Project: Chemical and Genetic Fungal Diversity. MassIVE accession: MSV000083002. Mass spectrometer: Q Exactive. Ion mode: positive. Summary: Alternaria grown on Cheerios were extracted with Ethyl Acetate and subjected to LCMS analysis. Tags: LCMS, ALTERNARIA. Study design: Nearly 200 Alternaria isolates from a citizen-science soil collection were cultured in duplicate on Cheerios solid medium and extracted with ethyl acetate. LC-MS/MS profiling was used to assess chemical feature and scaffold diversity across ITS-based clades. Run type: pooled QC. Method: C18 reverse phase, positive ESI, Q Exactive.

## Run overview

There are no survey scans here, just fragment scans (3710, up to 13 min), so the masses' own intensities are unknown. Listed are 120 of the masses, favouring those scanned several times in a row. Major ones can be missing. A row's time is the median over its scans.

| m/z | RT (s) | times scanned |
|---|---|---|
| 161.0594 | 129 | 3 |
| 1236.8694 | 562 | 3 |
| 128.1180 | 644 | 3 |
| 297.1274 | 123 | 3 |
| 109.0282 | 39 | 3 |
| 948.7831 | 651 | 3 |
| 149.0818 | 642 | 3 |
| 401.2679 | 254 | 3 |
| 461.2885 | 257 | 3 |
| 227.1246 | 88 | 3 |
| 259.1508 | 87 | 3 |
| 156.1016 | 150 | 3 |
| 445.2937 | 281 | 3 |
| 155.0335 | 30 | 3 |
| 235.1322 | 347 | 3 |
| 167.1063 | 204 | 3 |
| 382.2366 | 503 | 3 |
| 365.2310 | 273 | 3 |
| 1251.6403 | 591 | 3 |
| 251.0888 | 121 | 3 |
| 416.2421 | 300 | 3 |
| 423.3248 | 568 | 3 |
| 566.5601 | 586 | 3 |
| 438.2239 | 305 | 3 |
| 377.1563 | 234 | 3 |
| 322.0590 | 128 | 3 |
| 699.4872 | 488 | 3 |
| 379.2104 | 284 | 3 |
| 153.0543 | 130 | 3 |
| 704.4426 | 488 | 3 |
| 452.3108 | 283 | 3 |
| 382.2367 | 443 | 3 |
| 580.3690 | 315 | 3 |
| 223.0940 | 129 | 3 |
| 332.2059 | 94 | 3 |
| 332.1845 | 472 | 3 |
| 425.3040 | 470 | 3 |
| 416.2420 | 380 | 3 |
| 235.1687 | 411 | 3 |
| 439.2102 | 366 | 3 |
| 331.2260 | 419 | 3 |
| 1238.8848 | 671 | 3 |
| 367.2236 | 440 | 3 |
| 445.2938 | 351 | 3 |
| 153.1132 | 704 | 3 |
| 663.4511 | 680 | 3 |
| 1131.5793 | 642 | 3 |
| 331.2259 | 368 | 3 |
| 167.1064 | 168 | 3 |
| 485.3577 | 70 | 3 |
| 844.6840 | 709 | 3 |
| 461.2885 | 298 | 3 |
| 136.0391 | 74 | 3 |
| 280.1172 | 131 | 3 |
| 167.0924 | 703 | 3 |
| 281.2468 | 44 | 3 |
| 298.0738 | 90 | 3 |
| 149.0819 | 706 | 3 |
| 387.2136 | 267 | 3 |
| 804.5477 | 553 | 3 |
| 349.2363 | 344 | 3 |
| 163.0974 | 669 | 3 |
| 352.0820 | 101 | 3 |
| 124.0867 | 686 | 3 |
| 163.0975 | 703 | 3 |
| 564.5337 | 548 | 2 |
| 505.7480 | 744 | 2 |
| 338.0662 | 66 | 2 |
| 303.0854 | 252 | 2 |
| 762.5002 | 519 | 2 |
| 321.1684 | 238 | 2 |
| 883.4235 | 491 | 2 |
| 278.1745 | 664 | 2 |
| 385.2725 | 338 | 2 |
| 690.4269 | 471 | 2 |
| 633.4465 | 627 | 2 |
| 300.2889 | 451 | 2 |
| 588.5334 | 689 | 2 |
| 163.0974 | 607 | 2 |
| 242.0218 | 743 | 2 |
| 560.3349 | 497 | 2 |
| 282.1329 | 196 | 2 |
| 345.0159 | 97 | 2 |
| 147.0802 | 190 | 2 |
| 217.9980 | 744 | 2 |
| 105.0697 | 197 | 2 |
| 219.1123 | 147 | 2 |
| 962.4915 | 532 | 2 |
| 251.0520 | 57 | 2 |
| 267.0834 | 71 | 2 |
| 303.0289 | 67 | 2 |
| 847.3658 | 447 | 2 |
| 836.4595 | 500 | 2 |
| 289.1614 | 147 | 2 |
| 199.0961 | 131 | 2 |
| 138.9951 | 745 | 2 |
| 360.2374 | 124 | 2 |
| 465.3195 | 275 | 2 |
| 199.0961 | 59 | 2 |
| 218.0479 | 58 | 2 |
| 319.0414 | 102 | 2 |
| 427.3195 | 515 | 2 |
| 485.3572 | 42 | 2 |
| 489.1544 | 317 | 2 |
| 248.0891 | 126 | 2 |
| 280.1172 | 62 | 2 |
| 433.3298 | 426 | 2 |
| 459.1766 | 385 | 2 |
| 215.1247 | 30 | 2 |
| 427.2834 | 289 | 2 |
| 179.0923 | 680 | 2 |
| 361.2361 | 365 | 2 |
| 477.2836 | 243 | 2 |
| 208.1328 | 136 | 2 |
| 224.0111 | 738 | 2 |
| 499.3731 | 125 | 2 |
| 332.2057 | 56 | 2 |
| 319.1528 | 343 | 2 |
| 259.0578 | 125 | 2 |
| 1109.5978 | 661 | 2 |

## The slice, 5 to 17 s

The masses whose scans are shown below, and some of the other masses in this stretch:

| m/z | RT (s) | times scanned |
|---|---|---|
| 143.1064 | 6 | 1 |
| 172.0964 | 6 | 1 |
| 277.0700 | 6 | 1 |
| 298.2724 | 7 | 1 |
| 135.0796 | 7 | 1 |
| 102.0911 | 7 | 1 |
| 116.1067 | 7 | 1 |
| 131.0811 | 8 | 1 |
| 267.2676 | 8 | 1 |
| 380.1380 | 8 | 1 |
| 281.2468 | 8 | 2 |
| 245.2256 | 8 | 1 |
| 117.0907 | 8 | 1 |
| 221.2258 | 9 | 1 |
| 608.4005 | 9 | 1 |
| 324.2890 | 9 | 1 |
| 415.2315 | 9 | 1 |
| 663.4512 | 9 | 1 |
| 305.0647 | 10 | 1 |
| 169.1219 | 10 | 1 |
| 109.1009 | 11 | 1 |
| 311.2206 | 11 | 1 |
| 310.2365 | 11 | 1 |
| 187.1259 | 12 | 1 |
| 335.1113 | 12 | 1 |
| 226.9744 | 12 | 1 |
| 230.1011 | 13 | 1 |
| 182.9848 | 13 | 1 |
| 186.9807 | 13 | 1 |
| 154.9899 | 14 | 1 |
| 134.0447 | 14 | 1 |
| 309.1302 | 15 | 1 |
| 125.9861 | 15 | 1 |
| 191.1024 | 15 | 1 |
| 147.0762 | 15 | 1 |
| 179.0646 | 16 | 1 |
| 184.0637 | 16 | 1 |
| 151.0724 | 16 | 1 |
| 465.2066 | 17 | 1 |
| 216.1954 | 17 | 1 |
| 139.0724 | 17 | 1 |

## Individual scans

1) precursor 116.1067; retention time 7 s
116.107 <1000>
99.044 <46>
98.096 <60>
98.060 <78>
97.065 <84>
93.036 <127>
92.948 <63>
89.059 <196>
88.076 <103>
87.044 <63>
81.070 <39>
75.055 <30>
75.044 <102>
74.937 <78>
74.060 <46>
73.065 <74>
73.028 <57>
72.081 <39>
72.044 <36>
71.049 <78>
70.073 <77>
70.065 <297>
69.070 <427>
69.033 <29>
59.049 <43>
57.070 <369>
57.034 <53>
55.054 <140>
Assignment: The ion is C6H14NO+. Confidence 1.00.
Assigned peaks:
  55.054: C4H7+ (C2H7NO lost)
  57.034: C3H5O+ (C3H9N lost)
  57.070: C4H9+ (C2H5NO lost)
  59.049: C3H7O+ (C3H7N lost)
  69.070: C5H9+ (CH5NO lost)
  70.065: C4H8N+ (C2H6O lost)
  71.049: C4H7O+ (C2H7N lost)
  72.044: C3H6NO+ (C3H8 lost)
  72.081: C4H10N+ (C2H4O lost)
  73.065: C4H9O+ (C2H5N lost)
  74.060: C3H8NO+ (C3H6 lost)
  81.070: C6H9+ (H2O + NH3 lost)
  88.076: C4H10NO+ (C2H4 lost)
  98.096: C6H12N+ (H2O lost)
  116.107: C6H14NO+ precursor

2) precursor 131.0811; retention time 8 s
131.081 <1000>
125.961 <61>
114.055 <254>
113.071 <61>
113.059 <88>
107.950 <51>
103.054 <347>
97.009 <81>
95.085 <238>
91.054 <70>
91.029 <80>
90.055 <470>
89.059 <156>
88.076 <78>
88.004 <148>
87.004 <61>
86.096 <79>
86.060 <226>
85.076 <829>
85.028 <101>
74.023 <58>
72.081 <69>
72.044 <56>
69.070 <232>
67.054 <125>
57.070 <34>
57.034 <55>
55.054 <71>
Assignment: The ion is C5H11N2O2+. Confidence 1.00.
Assigned peaks:
  55.054: C4H7+ (CH4N2O2 lost)
  57.034: C3H5O+ (C2H6N2O lost)
  57.070: C4H9+ (CH2N2O2 lost)
  72.044: C3H6NO+ (C2H5NO lost)
  72.081: C4H10N+ (CHNO2 lost)
  74.023: C2H4NO2+ (C3H7N lost)
  85.028: C4H5O2+ (CH6N2 lost)
  85.076: C4H9N2+ (CH2O2 lost)
  86.060: C4H8NO+ (CH3NO lost)
  88.076: C4H10NO+ (HNCO lost)
  89.059: C4H9O2+ (CH2N2 lost)
  90.055: C3H8NO2+ (C2H3N lost)
  113.071: C5H9N2O+ (H2O lost)
  114.055: C5H8NO2+ (NH3 lost)
  131.081: C5H11N2O2+ precursor

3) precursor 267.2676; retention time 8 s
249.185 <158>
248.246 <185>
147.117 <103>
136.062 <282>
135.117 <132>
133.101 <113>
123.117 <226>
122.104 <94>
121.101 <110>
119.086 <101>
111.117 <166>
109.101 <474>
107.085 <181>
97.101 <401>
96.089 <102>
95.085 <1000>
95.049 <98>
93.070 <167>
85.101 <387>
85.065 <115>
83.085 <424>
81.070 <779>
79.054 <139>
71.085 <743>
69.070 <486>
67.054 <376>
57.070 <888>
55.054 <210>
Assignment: C18H35O+; most likely C18H34O as [M+H]+. No structure assigned. Confidence 0.70.
Assigned peaks:
  55.054: C4H7+
  57.070: C4H9+
  67.054: C5H7+
  69.070: C5H9+
  71.085: C5H11+
  79.054: C6H7+
  81.070: C6H9+
  83.085: C6H11+
  85.065: C5H9O+
  85.101: C6H13+
  93.070: C7H9+
  95.085: C7H11+
  97.101: C7H13+
  107.085: C8H11+
  109.101: C8H13+
  111.117: C8H15+
  121.101: C9H13+
  123.117: C9H15+
  135.117: C10H15+
Candidates for C18H34O [M+H]+, with the chance of each:
  octadec-1-yn-3-ol, C#CC(O)CCCCCCCCCCCCCCC: 5%
  octadec-1-en-5-one, C=CCCC(=O)CCCCCCCCCCCCC: 5%
  octadec-17-en-6-one, C=CCCCCCCCCCCC(=O)CCCCC: 4%
  none of these: 86%

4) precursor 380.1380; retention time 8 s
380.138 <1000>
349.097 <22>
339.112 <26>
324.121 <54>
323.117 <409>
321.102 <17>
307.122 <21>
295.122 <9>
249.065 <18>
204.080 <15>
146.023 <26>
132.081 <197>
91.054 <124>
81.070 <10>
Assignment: C24H17N3O2, [M+H]+: Benzomalvin B or an isomer (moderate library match). CN1C(=O)c2ccccc2-n2c(nc3ccccc3c2=O)C1=Cc1ccccc1. (Organoheterocyclic compounds / Pyrimidodiazepines).
Assigned peaks:
  91.054: C7H7+
  132.081: C9H10N+
  204.080: C15H10N+
  249.065: C15H9N2O2+
  295.122: C21H15N2+ (C3H3NO2 lost)
  307.122: C22H15N2+ (C2H3NO2 lost)
  321.102: C22H13N2O+ (C2H5NO lost)
  323.117: C22H15N2O+ (C2H3NO lost)
  339.112: C22H15N2O2+ (C2H3N lost)
  349.097: C23H13N2O2+ (CH5N lost)
  380.138: C24H18N3O2+ precursor

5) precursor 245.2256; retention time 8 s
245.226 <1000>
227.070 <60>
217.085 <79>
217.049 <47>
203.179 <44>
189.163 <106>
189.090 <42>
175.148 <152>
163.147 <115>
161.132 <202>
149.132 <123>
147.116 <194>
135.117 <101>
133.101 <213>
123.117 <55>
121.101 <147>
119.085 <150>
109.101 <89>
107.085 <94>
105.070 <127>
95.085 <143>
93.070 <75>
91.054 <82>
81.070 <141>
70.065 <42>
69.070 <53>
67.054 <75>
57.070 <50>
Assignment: Formula only (level 4): ion C18H29+; adduct uncertain.
Assigned peaks:
  57.070: C4H9+
  67.054: C5H7+
  69.070: C5H9+
  81.070: C6H9+
  91.054: C7H7+
  93.070: C7H9+
  95.085: C7H11+
  105.070: C8H9+
  107.085: C8H11+
  109.101: C8H13+
  119.085: C9H11+
  121.101: C9H13+
  123.117: C9H15+
  133.101: C10H13+
  135.117: C10H15+
  147.116: C11H15+ (C7H14 lost)
  149.132: C11H17+ (C7H12 lost)
  161.132: C12H17+ (C6H12 lost)
  163.147: C12H19+ (C6H10 lost)
  175.148: C13H19+ (C5H10 lost)
  189.163: C14H21+ (C4H8 lost)
  203.179: C15H23+ (C3H6 lost)
  245.226: C18H29+ precursor

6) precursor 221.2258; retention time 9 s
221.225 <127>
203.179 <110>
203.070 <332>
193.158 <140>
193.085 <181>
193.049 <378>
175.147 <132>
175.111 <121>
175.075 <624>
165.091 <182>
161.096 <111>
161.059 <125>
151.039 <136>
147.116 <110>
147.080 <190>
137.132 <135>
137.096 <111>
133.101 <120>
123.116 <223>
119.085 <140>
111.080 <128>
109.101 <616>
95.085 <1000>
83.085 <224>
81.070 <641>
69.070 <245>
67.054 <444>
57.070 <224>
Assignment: The ion is C16H29+. Confidence 0.99.
Assigned peaks:
  57.070: C4H9+
  67.054: C5H7+
  69.070: C5H9+
  81.070: C6H9+
  83.085: C6H11+
  95.085: C7H11+
  109.101: C8H13+
  123.116: C9H15+ (C7H14 lost)
  137.132: C10H17+ (C6H12 lost)
  221.225: C16H29+ precursor
Candidates for C16H30O [M+H-H2O]+, with the chance of each:
  hexadeca-1,3-dien-6-ol, C=CC=CCC(O)CCCCCCCCCC: 5%
  none of these: 95%

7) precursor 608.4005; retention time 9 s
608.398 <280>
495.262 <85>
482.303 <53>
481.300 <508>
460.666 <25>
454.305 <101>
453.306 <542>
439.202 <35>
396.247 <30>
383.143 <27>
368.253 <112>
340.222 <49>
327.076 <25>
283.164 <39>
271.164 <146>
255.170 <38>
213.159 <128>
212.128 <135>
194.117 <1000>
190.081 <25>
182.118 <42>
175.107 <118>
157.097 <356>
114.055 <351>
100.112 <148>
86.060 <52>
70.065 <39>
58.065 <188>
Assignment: C31H54N5O7+; most likely C31H53N5O7 as [M+H]+. No structure assigned. Confidence 0.99. Class: Peptidomimetics.
Assigned peaks:
  58.065: C3H8N+
  86.060: C4H8NO+
  100.112: C6H14N+
  114.055: C5H8NO2+
  157.097: C7H13N2O2+
  175.107: C7H15N2O3+
  182.118: C10H16NO2+
  194.117: C11H16NO2+
  212.128: C11H18NO3+
  213.159: C11H21N2O2+
  271.164: C13H23N2O4+
  340.222: C17H30N3O4+
  368.253: C19H34N3O4+
  453.306: C23H41N4O5+
  481.300: C24H41N4O6+
  608.398: C31H54N5O7+ precursor
Candidates for C31H53N5O7 [M+H]+, with the chance of each:
  CCC(C)C1NC(=O)C2CCCN2C(=O)C(C(C)CC)OC(=O)CCNC(=O)C(C)N(C)C(=O)C(C(C)CC)N(C)C1=O: 7%
  CCC(C)C1N=C(O)C2CCCN2C(=O)C(CC(C)C)OC(=O)CCN=C(O)C(C)N(C)C(=O)C(C(C)CC)N(C)C1=O: 6%
  none of these: 87%

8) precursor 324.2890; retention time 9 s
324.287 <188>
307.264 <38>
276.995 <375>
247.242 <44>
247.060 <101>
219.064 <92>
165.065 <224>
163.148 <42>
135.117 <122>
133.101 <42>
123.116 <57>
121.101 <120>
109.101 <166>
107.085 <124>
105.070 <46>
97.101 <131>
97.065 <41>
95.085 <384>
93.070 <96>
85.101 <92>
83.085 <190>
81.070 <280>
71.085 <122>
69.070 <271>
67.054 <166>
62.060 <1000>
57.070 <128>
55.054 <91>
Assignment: Lipid: NAE 18:2 (C20H37NO2, [M+H]+).
Assigned peaks:
  55.054: C4H7+
  57.070: C4H9+
  62.060: C2H8NO+
  67.054: C5H7+
  69.070: C5H9+
  71.085: C5H11+
  81.070: C6H9+
  83.085: C6H11+
  85.101: C6H13+
  93.070: C7H9+
  95.085: C7H11+
  97.065: C6H9O+
  97.101: C7H13+
  105.070: C8H9+
  107.085: C8H11+
  109.101: C8H13+
  121.101: C9H13+
  123.116: C9H15+
  133.101: C10H13+
  135.117: C10H15+
  163.148: C12H19+
  247.242: C18H31+ (C2H7NO2 lost)
  324.287: C20H38NO2+ precursor

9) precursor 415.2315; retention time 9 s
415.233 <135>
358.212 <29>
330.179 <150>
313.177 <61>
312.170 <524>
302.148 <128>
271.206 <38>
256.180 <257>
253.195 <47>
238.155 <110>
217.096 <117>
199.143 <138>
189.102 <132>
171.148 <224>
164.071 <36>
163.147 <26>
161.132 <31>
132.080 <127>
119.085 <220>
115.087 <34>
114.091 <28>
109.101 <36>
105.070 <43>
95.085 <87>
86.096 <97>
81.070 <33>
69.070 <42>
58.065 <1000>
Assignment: C22H30N4O4, [M+H]+: Tentoxin or an isomer (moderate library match). CC(C)CC1NC(=O)C(C)N(C)C(=O)CNC(=O)C(=Cc2ccccc2)N(C)C1=O. (Organic acids and derivatives / Carboxylic acids and derivatives).
Assigned peaks:
  58.065: C3H8N+
  69.070: C5H9+
  86.096: C5H12N+
  114.091: C6H12NO+
  115.087: C5H11N2O+
  132.080: C9H10N+
  171.148: C9H19N2O+
  189.102: C11H13N2O+
  199.143: C10H19N2O2+
  217.096: C12H13N2O2+
  238.155: C12H20N3O2+
  256.180: C16H22N3+
  312.170: C18H22N3O2+
  358.212: C20H28N3O3+ (C2H3NO lost)
  415.233: C22H31N4O4+ precursor

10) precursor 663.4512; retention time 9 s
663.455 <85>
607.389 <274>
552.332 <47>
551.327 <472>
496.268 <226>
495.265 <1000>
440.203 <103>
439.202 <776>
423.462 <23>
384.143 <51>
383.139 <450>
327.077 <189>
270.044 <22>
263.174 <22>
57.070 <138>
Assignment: Tris(2,4-di-tert-butylphenyl)phosphate, C42H63O4P, [M+H]+, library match (level 2). SMILES CC(C)(C)c1ccc(OP(=O)(Oc2ccc(C(C)(C)C)cc2C(C)(C)C)Oc2ccc(C(C)(C)C)cc2C(C)(C)C)c(C(C)(C)C)c1. Belongs to Organic acids and derivatives > Organic phosphoric acids and derivatives.
Assigned peaks:
  327.077: C18H16O4P+
  383.139: C22H24O4P+
  439.202: C26H32O4P+
  495.265: C30H40O4P+
  551.327: C34H48O4P+
  607.389: C38H56O4P+ (C4H8 lost)
  663.455: C42H64O4P+ precursor

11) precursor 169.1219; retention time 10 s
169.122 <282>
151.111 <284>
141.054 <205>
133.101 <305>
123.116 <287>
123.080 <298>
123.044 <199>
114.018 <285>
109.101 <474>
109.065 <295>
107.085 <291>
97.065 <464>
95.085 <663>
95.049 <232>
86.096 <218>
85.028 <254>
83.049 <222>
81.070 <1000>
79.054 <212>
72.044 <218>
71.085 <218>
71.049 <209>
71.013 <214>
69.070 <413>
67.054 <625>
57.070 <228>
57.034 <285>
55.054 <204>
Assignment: Precursor ion composition C10H17O2+; no structure assigned.
Assigned peaks:
  55.054: C4H7+
  57.034: C3H5O+
  57.070: C4H9+
  67.054: C5H7+
  69.070: C5H9+
  71.013: C3H3O2+ (C7H14 lost)
  71.049: C4H7O+ (C6H10O lost)
  71.085: C5H11+ (C5H6O2 lost)
  79.054: C6H7+ (C4H10O2 lost)
  81.070: C6H9+ (C4H8O2 lost)
  83.049: C5H7O+ (C5H10O lost)
  85.028: C4H5O2+ (C6H12 lost)
  95.049: C6H7O+ (C4H10O lost)
  95.085: C7H11+ (C3H6O2 lost)
  97.065: C6H9O+ (C4H8O lost)
  107.085: C8H11+ (C2H6O2 lost)
  109.065: C7H9O+ (C3H8O lost)
  109.101: C8H13+ (C2H4O2 lost)
  123.080: C8H11O+ (C2H6O lost)
  123.116: C9H15+ (CH2O2 lost)
  133.101: C10H13+ (2 H2O lost)
  151.111: C10H15O+ (H2O lost)
  169.122: C10H17O2+ precursor

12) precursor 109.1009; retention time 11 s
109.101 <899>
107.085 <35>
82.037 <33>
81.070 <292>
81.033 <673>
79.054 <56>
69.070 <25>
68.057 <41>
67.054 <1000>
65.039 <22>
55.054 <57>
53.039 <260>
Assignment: The ion is C8H13+. Confidence 1.00.
Assigned peaks:
  53.039: C4H5+ (C4H8 lost)
  55.054: C4H7+ (C4H6 lost)
  67.054: C5H7+ (C3H6 lost)
  79.054: C6H7+ (C2H6 lost)
  81.070: C6H9+ (C2H4 lost)
  109.101: C8H13+ precursor

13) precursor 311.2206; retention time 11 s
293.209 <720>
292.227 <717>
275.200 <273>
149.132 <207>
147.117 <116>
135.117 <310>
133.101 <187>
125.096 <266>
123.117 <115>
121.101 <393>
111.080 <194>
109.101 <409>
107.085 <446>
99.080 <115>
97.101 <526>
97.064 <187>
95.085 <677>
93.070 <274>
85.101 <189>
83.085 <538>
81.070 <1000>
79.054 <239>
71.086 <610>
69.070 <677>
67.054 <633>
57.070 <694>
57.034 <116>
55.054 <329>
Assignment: The ion is C18H31O4+. Confidence 1.00.
Assigned peaks:
  55.054: C4H7+
  57.034: C3H5O+
  57.070: C4H9+
  67.054: C5H7+
  69.070: C5H9+
  71.086: C5H11+
  79.054: C6H7+
  81.070: C6H9+
  83.085: C6H11+
  85.101: C6H13+
  93.070: C7H9+
  95.085: C7H11+
  97.064: C6H9O+
  97.101: C7H13+
  99.080: C6H11O+
  107.085: C8H11+
  109.101: C8H13+
  111.080: C7H11O+
  121.101: C9H13+
  123.117: C9H15+
  125.096: C8H13O+
  133.101: C10H13+
  135.117: C10H15+
  147.117: C11H15+
  149.132: C11H17+
  275.200: C18H27O2+ (2 H2O lost)

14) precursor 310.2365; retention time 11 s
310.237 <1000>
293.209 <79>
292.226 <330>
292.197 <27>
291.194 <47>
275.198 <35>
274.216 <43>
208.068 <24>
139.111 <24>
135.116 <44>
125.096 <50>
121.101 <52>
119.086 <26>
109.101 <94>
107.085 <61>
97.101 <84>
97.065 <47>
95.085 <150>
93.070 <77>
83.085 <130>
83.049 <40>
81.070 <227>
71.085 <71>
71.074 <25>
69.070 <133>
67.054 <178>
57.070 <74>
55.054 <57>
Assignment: The ion is C18H32NO3+. Confidence 1.00.
Assigned peaks:
  55.054: C4H7+
  57.070: C4H9+
  67.054: C5H7+
  69.070: C5H9+
  71.085: C5H11+
  81.070: C6H9+
  83.049: C5H7O+
  83.085: C6H11+
  93.070: C7H9+
  95.085: C7H11+
  97.065: C6H9O+
  97.101: C7H13+
  107.085: C8H11+
  109.101: C8H13+
  119.086: C9H11+
  121.101: C9H13+
  125.096: C8H13O+
  135.116: C10H15+
  139.111: C9H15O+
  274.216: C18H28NO+ (2 H2O lost)
  292.226: C18H30NO2+ (H2O lost)
  310.237: C18H32NO3+ precursor

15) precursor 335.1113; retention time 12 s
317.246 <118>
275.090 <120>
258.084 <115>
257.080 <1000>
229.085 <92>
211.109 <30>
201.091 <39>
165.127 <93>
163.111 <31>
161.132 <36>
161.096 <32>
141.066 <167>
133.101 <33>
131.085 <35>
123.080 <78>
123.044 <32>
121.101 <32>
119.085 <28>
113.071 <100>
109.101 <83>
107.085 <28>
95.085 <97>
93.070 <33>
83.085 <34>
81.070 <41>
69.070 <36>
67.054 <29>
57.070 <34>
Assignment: C17H19O7+; most likely C17H18O7 as [M+H]+. No structure assigned. Confidence 0.95.
Assigned peaks:
  81.070: C6H9+
  95.085: C7H11+
  109.101: C8H13+
  123.080: C8H11O+
  229.085: C14H13O3+
  257.080: C15H13O4+ (C2H6O3 lost)
  275.090: C15H15O5+ (C2H4O2 lost)

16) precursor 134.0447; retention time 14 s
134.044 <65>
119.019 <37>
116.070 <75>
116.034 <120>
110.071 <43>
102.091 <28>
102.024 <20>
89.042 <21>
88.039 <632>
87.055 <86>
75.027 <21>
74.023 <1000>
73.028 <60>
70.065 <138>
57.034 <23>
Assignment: Best structure, with high confidence: Aspartic acid, NC(CC(=O)O)C(=O)O (C4H7NO4, [M+H]+). Confidence 0.95. Class: Carboxylic acids and derivatives.
Assigned peaks:
  73.028: C3H5O2+ (CH3NO2 lost)
  74.023: C2H4NO2+ (C2H4O2 lost)
  88.039: C3H6NO2+ (CH2O2 lost)
  116.034: C4H6NO3+ (H2O lost)
  134.044: C4H8NO4+ precursor
Candidates for C4H7NO4 [M+H]+, with the chance of each:
  Aspartic acid, NC(CC(=O)O)C(=O)O: 95%
  none of these: 5%

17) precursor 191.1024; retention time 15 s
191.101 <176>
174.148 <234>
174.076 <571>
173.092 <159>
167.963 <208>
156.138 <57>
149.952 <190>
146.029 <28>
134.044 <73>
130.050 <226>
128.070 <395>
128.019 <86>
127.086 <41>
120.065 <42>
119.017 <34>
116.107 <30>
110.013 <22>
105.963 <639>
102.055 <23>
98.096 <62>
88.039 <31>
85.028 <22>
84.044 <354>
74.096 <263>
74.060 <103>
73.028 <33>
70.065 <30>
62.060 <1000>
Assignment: C7H15N2O4+; most likely C7H14N2O4 as [M+H]+. No structure assigned. Confidence 0.98. Class: Carboxylic acids and derivatives.
Assigned peaks:
  62.060: C2H8NO+
  74.060: C3H8NO+
  74.096: C4H12N+
  84.044: C4H6NO+
  98.096: C6H12N+ (CH3NO4 lost)
  120.065: C4H10NO3+ (C3H5NO lost)
  127.086: C6H11N2O+ (CH2O2 + H2O lost)
  128.070: C6H10NO2+ (CH5NO2 lost)
  130.050: C5H8NO3+ (C2H7NO lost)
  134.044: C4H8NO4+ (C3H7N lost)
  173.092: C7H13N2O3+ (H2O lost)
  174.076: C7H12NO4+ (NH3 lost)
  191.101: C7H15N2O4+ precursor
Candidates for C7H14N2O4 [M+H]+, with the chance of each:
  n5-(2-hydroxyethyl)-l-glutamine, NC(CCC(=O)NCCO)C(=O)O: 23%
  2-amino-5-(2-aminoethoxy)-5-oxopentanoic acid, NCCOC(=O)CCC(N)C(=O)O: 9%
  none of these: 68%

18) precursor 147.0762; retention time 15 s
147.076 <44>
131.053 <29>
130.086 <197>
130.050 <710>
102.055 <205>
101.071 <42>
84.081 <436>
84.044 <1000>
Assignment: Neutral formula C5H10N2O3 ([M+H]+); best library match Glutamine, SMILES N=C(O)CCC(N)C(=O)O. Belongs to Organic acids and derivatives > Carboxylic acids and derivatives.
Assigned peaks:
  84.044: C4H6NO+ (CH5NO2 lost)
  101.071: C4H9N2O+ (CH2O2 lost)
  102.055: C4H8NO2+ (CH3NO lost)
  130.050: C5H8NO3+ (NH3 lost)
  147.076: C5H11N2O3+ precursor

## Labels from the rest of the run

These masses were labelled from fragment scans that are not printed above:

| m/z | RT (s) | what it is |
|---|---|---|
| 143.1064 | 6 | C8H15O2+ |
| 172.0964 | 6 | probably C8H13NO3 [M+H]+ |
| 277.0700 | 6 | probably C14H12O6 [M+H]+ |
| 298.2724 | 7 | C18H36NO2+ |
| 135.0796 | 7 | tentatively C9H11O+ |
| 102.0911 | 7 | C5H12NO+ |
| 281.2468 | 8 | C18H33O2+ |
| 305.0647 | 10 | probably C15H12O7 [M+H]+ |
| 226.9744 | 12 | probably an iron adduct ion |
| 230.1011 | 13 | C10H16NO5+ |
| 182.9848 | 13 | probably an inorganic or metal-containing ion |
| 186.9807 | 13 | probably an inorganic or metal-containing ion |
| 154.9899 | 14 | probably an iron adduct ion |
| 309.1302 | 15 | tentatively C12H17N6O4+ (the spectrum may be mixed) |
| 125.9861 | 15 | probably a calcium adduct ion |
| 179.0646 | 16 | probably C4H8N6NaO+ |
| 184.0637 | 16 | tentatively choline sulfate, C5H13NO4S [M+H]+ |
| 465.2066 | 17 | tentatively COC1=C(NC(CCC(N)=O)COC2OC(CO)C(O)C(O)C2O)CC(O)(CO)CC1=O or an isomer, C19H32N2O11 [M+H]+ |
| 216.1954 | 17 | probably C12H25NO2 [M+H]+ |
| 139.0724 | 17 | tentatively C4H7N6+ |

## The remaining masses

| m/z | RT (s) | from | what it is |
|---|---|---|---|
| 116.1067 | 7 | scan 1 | C6H14NO+ |
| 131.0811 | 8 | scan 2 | C5H11N2O2+ |
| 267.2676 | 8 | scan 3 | probably C18H34O [M+H]+ |
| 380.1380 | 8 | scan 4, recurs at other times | tentatively Benzomalvin B or an isomer, C24H17N3O2 [M+H]+ (perhaps background, or a peak's tail) |
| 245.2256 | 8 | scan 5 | C18H29+ |
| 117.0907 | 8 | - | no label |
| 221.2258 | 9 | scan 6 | C16H29+ |
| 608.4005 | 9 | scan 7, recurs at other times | probably C31H53N5O7 [M+H]+ (perhaps background, or a peak's tail) |
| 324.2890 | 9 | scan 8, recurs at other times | NAE 18:2, C20H37NO2 [M+H]+ (perhaps background, or a peak's tail) |
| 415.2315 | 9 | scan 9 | tentatively Tentoxin or an isomer, C22H30N4O4 [M+H]+ |
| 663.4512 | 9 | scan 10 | putatively Tris(2,4-di-tert-butylphenyl)phosphate, C42H63O4P [M+H]+, usually a lab contaminant |
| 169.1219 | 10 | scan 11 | C10H17O2+ |
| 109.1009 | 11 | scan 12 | C8H13+ |
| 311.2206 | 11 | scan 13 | C18H31O4+ |
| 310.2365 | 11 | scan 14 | C18H32NO3+ |
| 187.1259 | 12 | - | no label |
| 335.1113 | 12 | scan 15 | probably C17H18O7 [M+H]+ |
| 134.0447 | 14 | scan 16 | Aspartic acid, C4H7NO4 [M+H]+ |
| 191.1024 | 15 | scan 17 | probably C7H14N2O4 [M+H]+ |
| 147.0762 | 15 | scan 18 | putatively Glutamine, C5H10N2O3 [M+H]+ |
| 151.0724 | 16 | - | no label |